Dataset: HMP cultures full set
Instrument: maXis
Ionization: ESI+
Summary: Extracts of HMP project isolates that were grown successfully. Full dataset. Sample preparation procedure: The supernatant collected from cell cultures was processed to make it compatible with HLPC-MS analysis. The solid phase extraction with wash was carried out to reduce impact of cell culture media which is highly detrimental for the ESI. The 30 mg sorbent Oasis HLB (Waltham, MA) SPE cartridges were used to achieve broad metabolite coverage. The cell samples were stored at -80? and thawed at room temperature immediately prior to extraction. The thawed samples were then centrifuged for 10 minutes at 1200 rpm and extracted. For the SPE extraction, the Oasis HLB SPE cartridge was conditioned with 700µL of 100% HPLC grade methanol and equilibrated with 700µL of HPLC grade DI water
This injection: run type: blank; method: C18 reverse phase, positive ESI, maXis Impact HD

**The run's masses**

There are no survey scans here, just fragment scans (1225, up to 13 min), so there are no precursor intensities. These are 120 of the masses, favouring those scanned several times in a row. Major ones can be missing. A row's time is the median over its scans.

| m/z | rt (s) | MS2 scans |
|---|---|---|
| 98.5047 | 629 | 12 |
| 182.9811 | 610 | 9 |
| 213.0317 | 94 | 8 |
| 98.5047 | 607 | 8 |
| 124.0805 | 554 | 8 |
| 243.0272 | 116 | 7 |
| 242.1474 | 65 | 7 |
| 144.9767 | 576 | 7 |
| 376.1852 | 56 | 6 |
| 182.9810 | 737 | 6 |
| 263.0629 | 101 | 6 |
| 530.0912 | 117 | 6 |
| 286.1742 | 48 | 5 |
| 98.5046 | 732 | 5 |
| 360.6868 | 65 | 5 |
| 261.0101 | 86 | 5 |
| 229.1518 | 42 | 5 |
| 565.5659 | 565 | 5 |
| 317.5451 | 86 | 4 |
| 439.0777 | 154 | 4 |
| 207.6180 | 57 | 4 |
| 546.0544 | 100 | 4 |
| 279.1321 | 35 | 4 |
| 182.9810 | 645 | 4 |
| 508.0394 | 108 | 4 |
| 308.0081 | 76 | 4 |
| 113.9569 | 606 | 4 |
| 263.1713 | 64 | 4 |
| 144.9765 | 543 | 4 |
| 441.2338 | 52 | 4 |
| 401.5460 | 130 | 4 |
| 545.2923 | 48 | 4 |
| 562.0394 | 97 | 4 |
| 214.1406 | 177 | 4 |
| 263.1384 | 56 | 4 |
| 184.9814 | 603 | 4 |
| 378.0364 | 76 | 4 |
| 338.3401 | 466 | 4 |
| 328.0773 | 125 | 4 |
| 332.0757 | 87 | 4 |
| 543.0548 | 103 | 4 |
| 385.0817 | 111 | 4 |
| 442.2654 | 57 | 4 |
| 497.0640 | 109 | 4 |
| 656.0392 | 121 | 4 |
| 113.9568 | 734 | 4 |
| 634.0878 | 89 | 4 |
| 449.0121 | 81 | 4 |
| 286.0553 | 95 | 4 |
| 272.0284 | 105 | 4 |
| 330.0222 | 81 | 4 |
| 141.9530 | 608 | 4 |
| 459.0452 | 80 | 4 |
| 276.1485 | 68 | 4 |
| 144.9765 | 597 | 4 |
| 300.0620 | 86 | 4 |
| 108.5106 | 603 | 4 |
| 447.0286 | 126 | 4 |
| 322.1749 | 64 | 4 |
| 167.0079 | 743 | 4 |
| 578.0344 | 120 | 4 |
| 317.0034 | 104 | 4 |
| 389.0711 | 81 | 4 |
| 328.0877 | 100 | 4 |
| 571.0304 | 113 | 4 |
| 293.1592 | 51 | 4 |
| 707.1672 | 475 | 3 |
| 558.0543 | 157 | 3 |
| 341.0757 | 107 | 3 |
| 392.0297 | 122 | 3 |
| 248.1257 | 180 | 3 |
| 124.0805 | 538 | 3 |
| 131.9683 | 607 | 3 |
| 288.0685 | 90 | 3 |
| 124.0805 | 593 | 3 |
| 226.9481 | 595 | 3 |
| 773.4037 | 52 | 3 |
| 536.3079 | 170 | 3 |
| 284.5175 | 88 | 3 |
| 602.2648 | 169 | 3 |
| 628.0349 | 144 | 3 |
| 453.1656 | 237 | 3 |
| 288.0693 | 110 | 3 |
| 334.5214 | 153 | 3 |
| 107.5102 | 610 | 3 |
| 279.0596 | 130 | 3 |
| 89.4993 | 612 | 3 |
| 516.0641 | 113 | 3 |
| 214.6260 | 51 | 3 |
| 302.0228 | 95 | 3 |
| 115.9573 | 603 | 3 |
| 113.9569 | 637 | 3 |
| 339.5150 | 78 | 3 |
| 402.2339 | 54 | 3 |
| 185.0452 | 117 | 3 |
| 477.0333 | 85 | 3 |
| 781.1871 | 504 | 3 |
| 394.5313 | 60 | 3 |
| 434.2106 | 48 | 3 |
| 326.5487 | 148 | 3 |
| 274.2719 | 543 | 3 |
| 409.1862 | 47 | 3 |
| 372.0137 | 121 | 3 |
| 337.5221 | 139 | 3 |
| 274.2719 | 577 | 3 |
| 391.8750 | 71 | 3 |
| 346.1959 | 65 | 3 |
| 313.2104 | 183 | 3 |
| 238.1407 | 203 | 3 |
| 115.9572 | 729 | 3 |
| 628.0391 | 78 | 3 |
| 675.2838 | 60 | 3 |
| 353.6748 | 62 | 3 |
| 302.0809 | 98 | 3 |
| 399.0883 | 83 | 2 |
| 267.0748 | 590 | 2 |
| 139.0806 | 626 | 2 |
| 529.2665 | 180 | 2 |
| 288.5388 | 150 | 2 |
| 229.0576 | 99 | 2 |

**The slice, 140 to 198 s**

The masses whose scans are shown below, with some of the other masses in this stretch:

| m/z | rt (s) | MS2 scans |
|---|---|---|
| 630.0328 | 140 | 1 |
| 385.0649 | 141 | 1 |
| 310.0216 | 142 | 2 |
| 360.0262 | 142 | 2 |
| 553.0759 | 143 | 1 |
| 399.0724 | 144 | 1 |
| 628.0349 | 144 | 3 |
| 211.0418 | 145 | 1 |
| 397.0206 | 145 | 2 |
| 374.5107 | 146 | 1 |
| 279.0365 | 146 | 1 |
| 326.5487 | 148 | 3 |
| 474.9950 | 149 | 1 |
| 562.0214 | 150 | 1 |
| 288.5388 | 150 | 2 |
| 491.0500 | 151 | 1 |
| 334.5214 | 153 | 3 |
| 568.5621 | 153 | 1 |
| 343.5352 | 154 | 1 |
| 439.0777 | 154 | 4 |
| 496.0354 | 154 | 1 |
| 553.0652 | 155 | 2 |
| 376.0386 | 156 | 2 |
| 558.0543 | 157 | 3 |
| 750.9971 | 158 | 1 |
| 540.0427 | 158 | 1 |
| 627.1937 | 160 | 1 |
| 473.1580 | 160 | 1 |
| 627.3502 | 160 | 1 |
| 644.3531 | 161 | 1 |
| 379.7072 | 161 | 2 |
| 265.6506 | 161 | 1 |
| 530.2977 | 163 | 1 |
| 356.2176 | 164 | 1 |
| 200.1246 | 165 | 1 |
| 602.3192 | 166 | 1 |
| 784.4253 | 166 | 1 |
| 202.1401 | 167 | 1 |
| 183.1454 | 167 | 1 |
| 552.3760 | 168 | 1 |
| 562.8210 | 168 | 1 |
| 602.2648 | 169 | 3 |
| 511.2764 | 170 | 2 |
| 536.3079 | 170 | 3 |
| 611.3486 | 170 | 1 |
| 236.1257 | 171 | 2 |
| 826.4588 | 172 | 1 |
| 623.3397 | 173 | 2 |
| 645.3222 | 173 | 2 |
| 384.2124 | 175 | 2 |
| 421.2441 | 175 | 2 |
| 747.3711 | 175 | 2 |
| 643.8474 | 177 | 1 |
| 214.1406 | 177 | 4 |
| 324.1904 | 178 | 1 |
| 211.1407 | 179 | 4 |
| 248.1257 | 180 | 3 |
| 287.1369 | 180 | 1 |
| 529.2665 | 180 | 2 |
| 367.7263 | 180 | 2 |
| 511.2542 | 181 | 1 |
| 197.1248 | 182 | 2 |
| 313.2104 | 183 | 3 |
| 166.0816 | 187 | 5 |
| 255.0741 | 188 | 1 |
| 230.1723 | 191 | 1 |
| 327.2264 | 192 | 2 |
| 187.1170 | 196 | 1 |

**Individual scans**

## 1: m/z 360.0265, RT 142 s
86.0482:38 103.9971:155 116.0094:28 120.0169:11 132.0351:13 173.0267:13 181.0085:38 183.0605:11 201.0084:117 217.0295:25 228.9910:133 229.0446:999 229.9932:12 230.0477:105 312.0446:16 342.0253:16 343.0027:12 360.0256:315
Formula candidates: C13H11N3NaO6S+ 0.20. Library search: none.

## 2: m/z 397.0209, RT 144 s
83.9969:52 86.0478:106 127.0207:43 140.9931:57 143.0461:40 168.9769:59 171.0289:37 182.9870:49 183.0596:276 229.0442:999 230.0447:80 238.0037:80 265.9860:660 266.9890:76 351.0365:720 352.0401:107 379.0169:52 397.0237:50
Formula candidates: C10H14N4O9PS+ 0.11. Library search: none.

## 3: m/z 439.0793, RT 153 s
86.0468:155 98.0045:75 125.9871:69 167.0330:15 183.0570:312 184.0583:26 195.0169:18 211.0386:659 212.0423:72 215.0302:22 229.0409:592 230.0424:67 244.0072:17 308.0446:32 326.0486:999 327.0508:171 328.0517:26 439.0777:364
Formula candidates: C18H19N2O9S+ 0.12. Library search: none.

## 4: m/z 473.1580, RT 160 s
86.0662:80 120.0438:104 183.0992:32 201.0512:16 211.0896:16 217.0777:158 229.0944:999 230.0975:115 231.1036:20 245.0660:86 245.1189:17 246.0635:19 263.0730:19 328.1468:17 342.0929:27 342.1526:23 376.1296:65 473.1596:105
Formula: undetermined. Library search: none.

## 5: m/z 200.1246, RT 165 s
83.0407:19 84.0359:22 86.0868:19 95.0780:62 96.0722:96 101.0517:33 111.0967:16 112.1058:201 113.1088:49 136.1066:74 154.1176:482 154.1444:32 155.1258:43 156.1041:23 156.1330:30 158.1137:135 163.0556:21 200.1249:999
Precursor loses C2H2O to 158.1137, CH2O2 to 154.1176. Formula: undetermined. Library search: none.

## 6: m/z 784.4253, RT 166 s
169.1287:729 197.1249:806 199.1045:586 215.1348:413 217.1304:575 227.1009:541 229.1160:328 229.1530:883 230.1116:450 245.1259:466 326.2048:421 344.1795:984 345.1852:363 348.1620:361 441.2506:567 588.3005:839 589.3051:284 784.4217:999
C39H58N7O10+; most likely C39H57N7O10 as [M+H]+. No structure assigned. A better scan would help confirm this. Confidence 0.89.
Assigned peaks:
  197.1249 C5H17N4O4+
  199.1045 C4H15N4O5+
  227.1009 C10H15N2O4+
  229.1530 C11H21N2O3+
  784.4217 C39H58N7O10+ precursor

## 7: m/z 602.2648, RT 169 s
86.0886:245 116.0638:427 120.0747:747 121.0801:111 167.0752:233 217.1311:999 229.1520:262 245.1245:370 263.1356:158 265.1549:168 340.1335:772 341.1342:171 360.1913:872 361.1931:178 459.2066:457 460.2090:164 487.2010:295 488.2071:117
C29H40N5O7S+; most likely C29H39N5O7S as [M+H]+. No structure assigned. Confidence 0.92. Class: Polypeptides. A better scan would help confirm this.
Structure candidates for C29H39N5O7S [M+H]+, most likely first:
  CSCCC(NC(=O)C1CCC(=O)N1)C(=O)N1CCCC1C(=O)NC(Cc1ccccc1)C(=O)N1CCCC1C(=O)O (in silico), p=0.19
  other, p=0.81
Assigned peaks:
  167.0752 C9H13NS+•
  245.1245 C9H17N4O4+
  265.1549 C14H21N2O3+
  487.2010 C24H31N4O5S+

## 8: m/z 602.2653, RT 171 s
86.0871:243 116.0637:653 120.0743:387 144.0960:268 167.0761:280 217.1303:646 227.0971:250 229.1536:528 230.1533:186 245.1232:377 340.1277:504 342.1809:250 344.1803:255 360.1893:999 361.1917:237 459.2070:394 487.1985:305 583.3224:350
C29H40N5O7S+; most likely C29H39N5O7S as [M+H]+. No structure assigned. A better scan would help confirm this. Confidence 0.91.
Structure candidates for C29H39N5O7S [M+H]+, most likely first:
  CSCCC(NC(=O)C1CCC(=O)N1)C(=O)N1CCCC1C(=O)NC(Cc1ccccc1)C(=O)N1CCCC1C(=O)O (in silico), p=0.19
  other, p=0.81
Assigned peaks:
  229.1536 C11H21N2O3+
  230.1533 C15H20NO+
  245.1232 C9H17N4O4+

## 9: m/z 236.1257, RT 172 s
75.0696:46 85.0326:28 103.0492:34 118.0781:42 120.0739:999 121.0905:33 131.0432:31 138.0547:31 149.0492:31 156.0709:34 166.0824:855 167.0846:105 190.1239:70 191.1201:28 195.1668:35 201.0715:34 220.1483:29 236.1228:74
Tentative composition C11H19NNaO3+. This ion alone may not settle the call. Some main peaks are unassigned, so the spectrum may be mixed.

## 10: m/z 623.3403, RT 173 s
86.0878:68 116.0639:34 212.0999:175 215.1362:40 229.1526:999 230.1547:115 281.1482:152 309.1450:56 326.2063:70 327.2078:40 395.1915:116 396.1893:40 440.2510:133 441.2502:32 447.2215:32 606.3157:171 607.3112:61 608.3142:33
C29H47N6O9+; most likely C29H46N6O9 as [M+H]+. No structure assigned. Confidence 0.78.
Assigned peaks:
  326.2063 C16H28N3O4+
  395.1915 C18H27N4O6+
  606.3157 C29H44N5O9+ (loss of NH3)
  607.3112 C28H43N6O9+ (loss of CH4)

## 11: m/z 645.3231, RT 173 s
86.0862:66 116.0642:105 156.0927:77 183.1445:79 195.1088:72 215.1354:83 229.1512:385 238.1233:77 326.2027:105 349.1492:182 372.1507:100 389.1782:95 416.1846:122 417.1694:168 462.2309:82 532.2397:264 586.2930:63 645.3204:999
Appears at about the same time as scan 10, and together they fit one molecule, C29H46N6O9, as [M+H]+ there and [M+Na]+ here. The ion is then C29H46N6NaO9+.
Assigned peaks:
  156.0927 C12H12+•
  215.1354 C8H20N2NaO3+
  229.1512 C9H22N2NaO3+
  238.1233 C16H16NO+
  586.2930 C28H43N4NaO8+•
  645.3204 C29H46N6NaO9+ precursor

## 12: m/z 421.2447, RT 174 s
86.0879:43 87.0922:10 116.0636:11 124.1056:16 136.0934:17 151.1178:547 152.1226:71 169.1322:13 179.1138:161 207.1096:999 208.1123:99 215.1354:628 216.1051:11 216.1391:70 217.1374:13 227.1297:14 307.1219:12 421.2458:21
C21H33N4O5+; most likely C21H32N4O5 as [M+H]+. No structure assigned. Confidence 0.84.
Assigned peaks:
  151.1178 C4H15N4O2+
  179.1138 C5H15N4O3+
  421.2458 C21H33N4O5+ precursor

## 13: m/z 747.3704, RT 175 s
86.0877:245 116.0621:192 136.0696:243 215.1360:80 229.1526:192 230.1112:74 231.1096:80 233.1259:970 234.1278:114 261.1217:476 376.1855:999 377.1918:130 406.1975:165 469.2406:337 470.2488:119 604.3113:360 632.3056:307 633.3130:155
C39H51N6O9+; most likely C39H50N6O9 as [M+H]+. No structure assigned. Confidence 0.88.
Assigned peaks:
  116.0621 C9H8+•
  261.1217 C14H17N2O3+
  376.1855 C19H26N3O5+
  632.3056 C34H42N5O7+

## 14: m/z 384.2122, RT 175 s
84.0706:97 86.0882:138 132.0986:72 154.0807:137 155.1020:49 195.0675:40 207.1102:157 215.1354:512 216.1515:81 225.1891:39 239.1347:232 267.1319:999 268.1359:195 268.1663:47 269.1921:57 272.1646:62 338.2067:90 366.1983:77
C18H30N3O6+; most likely C18H29N3O6 as [M+H]+. No structure assigned. Confidence 0.89.
Assigned peaks:
  154.0807 C3H12N3O4+
  267.1319 C13H19N2O4+
  272.1646 C17H22NO2+
  338.2067 C17H28N3O4+ (loss of CH2O2)

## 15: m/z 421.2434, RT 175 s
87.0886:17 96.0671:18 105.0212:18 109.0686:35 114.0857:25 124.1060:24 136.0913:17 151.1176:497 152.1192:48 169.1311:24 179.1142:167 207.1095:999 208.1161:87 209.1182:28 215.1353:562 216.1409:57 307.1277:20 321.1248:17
C21H33N4O5+; most likely C21H32N4O5 as [M+H]+. No structure assigned. Confidence 0.82.
Assigned peaks:
  151.1176 C4H15N4O2+
  179.1142 C5H15N4O3+

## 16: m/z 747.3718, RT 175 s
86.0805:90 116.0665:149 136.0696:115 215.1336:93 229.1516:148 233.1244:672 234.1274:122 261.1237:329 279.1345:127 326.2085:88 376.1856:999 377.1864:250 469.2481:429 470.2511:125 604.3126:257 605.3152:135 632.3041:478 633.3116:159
C39H51N6O9+; most likely C39H50N6O9 as [M+H]+. No structure assigned. Confidence 0.90. Class: Polypeptides. A better scan would help confirm this.
Assigned peaks:
  233.1244 C8H17N4O4+
  261.1237 C14H17N2O3+
  376.1856 C19H26N3O5+
  469.2481 C30H33N2O3+
  632.3041 C34H42N5O7+

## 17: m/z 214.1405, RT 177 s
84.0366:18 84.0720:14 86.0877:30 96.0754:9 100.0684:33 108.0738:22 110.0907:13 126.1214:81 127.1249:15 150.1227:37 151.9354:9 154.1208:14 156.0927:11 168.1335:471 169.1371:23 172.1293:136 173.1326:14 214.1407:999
Precursor loses C2H2O to 172.1293, CH2O2 to 168.1335. By mass alone: 150.1227 C5H16N3O2+. Formula: undetermined. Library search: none.

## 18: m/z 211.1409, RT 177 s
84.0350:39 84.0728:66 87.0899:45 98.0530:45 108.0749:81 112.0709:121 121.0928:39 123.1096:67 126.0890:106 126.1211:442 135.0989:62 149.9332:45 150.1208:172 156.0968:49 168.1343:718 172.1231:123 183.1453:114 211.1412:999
Precursor loses CO to 183.1453, HNCO to 168.1343. Formula: undetermined. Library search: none.

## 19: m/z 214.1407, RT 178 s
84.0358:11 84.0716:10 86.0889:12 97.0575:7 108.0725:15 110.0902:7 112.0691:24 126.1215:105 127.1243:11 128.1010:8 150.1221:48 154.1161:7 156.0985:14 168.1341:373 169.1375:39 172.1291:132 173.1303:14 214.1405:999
Precursor loses C2H2O to 172.1291, CH2O2 to 168.1341. Formula: undetermined. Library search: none.

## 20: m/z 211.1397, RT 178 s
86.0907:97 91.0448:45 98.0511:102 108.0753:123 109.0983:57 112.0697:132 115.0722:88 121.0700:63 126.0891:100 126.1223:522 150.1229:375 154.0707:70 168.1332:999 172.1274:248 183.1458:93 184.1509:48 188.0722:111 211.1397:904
Precursor loses HNCO to 168.1332. By mass alone: 150.1229 C5H16N3O2+. Formula: undetermined. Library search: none.

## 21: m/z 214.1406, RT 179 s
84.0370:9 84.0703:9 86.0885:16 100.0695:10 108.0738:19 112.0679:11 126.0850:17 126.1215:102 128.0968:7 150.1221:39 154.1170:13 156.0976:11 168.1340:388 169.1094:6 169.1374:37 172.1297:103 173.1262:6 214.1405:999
Precursor loses C2H2O to 172.1297, CH2O2 to 168.1340. Formula: undetermined. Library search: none.

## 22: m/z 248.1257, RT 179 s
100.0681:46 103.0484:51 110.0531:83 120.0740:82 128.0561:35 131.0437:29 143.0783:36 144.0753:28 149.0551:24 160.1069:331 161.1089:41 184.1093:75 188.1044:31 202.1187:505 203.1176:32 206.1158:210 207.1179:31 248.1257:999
Tentative composition C12H19NNaO3+. A better scan would help confirm this. Confidence 0.83.
Assigned peaks:
  184.1093 C11H15NNa+ (loss of CH2O2 + H2O)
  188.1044 C10H15NNaO+ (loss of C2H4O2)
  202.1187 C11H17NNaO+ (loss of CH2O2)
  248.1257 C12H19NNaO3+ precursor

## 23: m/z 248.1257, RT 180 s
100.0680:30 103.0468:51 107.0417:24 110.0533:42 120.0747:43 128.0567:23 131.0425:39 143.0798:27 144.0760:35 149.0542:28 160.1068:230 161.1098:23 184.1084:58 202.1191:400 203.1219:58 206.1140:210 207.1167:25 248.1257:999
Tentative composition C12H19NNaO3+. A better scan would help confirm this. Confidence 0.83.
Assigned peaks:
  184.1084 C11H15NNa+ (loss of CH2O2 + H2O)
  202.1191 C11H17NNaO+ (loss of CH2O2)
  206.1140 C10H17NNaO2+ (loss of C2H2O)
  248.1257 C12H19NNaO3+ precursor

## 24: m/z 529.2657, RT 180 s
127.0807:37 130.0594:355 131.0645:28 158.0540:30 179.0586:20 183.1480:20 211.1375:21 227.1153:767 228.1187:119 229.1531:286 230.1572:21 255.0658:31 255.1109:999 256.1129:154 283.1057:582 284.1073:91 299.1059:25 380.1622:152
Tentative composition C27H37N4O7+. This ion alone may not settle the call. Confidence 0.85.
Assigned peaks:
  227.1153 C11H17NO4+•
  229.1531 C11H21N2O3+
  255.1109 C15H15N2O2+
  283.1057 C16H15N2O3+

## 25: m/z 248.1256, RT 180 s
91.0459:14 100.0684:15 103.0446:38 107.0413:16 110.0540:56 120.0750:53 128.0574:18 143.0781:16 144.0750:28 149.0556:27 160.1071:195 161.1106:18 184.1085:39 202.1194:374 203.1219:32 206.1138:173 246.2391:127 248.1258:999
Tentative composition C12H19NNaO3+. A better scan would help confirm this. Confidence 0.83.
Assigned peaks:
  149.0556 C7H10NaO2+ (loss of C5H9NO)
  184.1085 C11H15NNa+ (loss of CH2O2 + H2O)
  202.1194 C11H17NNaO+ (loss of CH2O2)
  206.1138 C10H17NNaO2+ (loss of C2H2O)
  248.1258 C12H19NNaO3+ precursor

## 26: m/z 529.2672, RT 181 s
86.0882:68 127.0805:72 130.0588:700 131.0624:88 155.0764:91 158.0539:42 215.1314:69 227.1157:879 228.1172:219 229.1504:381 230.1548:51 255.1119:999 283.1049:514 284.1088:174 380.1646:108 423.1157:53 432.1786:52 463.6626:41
Tentative composition C27H37N4O7+. This ion alone may not settle the call. Confidence 0.63.
Assigned peaks:
  227.1157 C14H15N2O+
  255.1119 C15H15N2O2+
  380.1646 C26H22NO2+

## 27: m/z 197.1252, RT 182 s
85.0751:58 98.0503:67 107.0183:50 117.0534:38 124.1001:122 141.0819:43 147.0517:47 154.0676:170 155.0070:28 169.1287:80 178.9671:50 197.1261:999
Precursor loses CO to 169.1287. By mass alone: 85.0751 C4H9N2+. Formula: undetermined. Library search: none.

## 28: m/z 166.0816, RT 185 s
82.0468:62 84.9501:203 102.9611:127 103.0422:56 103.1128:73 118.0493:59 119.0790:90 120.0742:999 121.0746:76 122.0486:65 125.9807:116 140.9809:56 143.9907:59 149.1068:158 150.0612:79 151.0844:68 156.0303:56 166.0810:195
By mass alone: 118.0493 C4H8NO3+. Formula: undetermined. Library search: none.

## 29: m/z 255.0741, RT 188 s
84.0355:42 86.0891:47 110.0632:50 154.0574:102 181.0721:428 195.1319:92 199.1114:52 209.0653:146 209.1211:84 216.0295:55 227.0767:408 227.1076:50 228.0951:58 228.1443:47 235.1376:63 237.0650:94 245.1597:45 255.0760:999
The ion is C14H11N2O3+. A better scan would help confirm this.

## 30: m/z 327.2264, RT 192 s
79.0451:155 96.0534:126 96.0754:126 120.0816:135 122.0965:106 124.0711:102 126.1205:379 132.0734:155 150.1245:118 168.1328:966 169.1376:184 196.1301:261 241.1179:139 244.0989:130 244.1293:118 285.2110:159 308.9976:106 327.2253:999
By mass alone: 122.0965 C8H12N+, 120.0816 C8H10N+. Formula: undetermined. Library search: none.

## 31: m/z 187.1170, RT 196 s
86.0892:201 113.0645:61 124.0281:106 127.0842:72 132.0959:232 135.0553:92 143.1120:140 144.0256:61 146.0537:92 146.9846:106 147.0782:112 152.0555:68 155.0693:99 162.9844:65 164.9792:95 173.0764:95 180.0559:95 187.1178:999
Formula: undetermined. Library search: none.

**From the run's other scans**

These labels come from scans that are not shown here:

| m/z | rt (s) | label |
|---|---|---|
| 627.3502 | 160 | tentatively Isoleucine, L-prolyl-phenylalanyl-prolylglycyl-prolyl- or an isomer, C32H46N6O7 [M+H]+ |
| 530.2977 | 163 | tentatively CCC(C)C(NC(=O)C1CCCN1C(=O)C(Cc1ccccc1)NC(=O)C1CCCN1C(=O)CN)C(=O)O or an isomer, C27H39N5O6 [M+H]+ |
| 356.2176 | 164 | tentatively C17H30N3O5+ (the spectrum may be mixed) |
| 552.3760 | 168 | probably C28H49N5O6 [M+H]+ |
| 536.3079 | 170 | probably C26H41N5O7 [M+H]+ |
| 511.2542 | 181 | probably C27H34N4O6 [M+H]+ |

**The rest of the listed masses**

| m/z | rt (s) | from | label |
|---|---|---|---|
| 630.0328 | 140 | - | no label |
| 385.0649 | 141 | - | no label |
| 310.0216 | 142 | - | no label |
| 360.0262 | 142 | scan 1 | no label |
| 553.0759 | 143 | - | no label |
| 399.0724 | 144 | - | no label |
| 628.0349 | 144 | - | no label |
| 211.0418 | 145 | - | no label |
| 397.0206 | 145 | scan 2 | no label |
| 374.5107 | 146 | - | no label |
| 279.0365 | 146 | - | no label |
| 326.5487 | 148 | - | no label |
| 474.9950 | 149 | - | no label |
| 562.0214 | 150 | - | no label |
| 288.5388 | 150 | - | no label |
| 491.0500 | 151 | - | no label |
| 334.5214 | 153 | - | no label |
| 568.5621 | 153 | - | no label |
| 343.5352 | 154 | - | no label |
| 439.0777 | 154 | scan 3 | no label |
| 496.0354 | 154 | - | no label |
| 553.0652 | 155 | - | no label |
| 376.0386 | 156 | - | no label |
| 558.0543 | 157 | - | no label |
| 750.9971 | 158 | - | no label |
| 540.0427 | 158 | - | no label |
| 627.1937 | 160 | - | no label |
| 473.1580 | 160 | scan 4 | no label |
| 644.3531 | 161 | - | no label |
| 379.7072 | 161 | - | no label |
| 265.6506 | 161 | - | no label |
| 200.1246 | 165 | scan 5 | no label |
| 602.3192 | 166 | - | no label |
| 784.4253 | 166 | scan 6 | probably C39H57N7O10 [M+H]+ |
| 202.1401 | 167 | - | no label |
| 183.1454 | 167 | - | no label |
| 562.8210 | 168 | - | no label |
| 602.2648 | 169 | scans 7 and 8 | probably C29H39N5O7S [M+H]+ |
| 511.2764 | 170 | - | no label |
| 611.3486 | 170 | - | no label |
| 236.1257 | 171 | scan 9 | tentatively C11H19NNaO3+ (the spectrum may be mixed) |
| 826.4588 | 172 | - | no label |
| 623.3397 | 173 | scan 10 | probably C29H46N6O9 [M+H]+ |
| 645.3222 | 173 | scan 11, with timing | probably [M+Na]+ of the molecule that gives 623.3397 (C29H46N6O9) |
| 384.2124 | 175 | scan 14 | probably C18H29N3O6 [M+H]+ |
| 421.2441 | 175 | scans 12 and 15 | probably C21H32N4O5 [M+H]+ |
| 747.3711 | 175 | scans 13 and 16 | probably C39H50N6O9 [M+H]+ |
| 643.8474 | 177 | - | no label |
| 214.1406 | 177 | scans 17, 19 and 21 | no label |
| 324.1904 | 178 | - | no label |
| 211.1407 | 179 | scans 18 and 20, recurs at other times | no label (perhaps background, or a peak's tail) |
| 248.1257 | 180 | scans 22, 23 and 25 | tentatively C12H19NNaO3+ |
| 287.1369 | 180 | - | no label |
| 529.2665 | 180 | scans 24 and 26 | tentatively C27H37N4O7+ |
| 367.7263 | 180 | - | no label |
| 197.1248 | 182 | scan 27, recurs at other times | no label (perhaps background, or a peak's tail) |
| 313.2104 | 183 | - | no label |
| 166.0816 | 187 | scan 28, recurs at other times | no label (perhaps background, or a peak's tail) |
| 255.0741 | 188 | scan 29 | probably C14H11N2O3+ |
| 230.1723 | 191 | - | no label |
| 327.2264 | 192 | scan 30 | no label |
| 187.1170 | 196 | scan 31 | no label |

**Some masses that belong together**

- At 173 s, 2 masses probably come from one molecule, C29H46N6O9: 623.3397 [M+H]+ and 645.3222 [M+Na]+.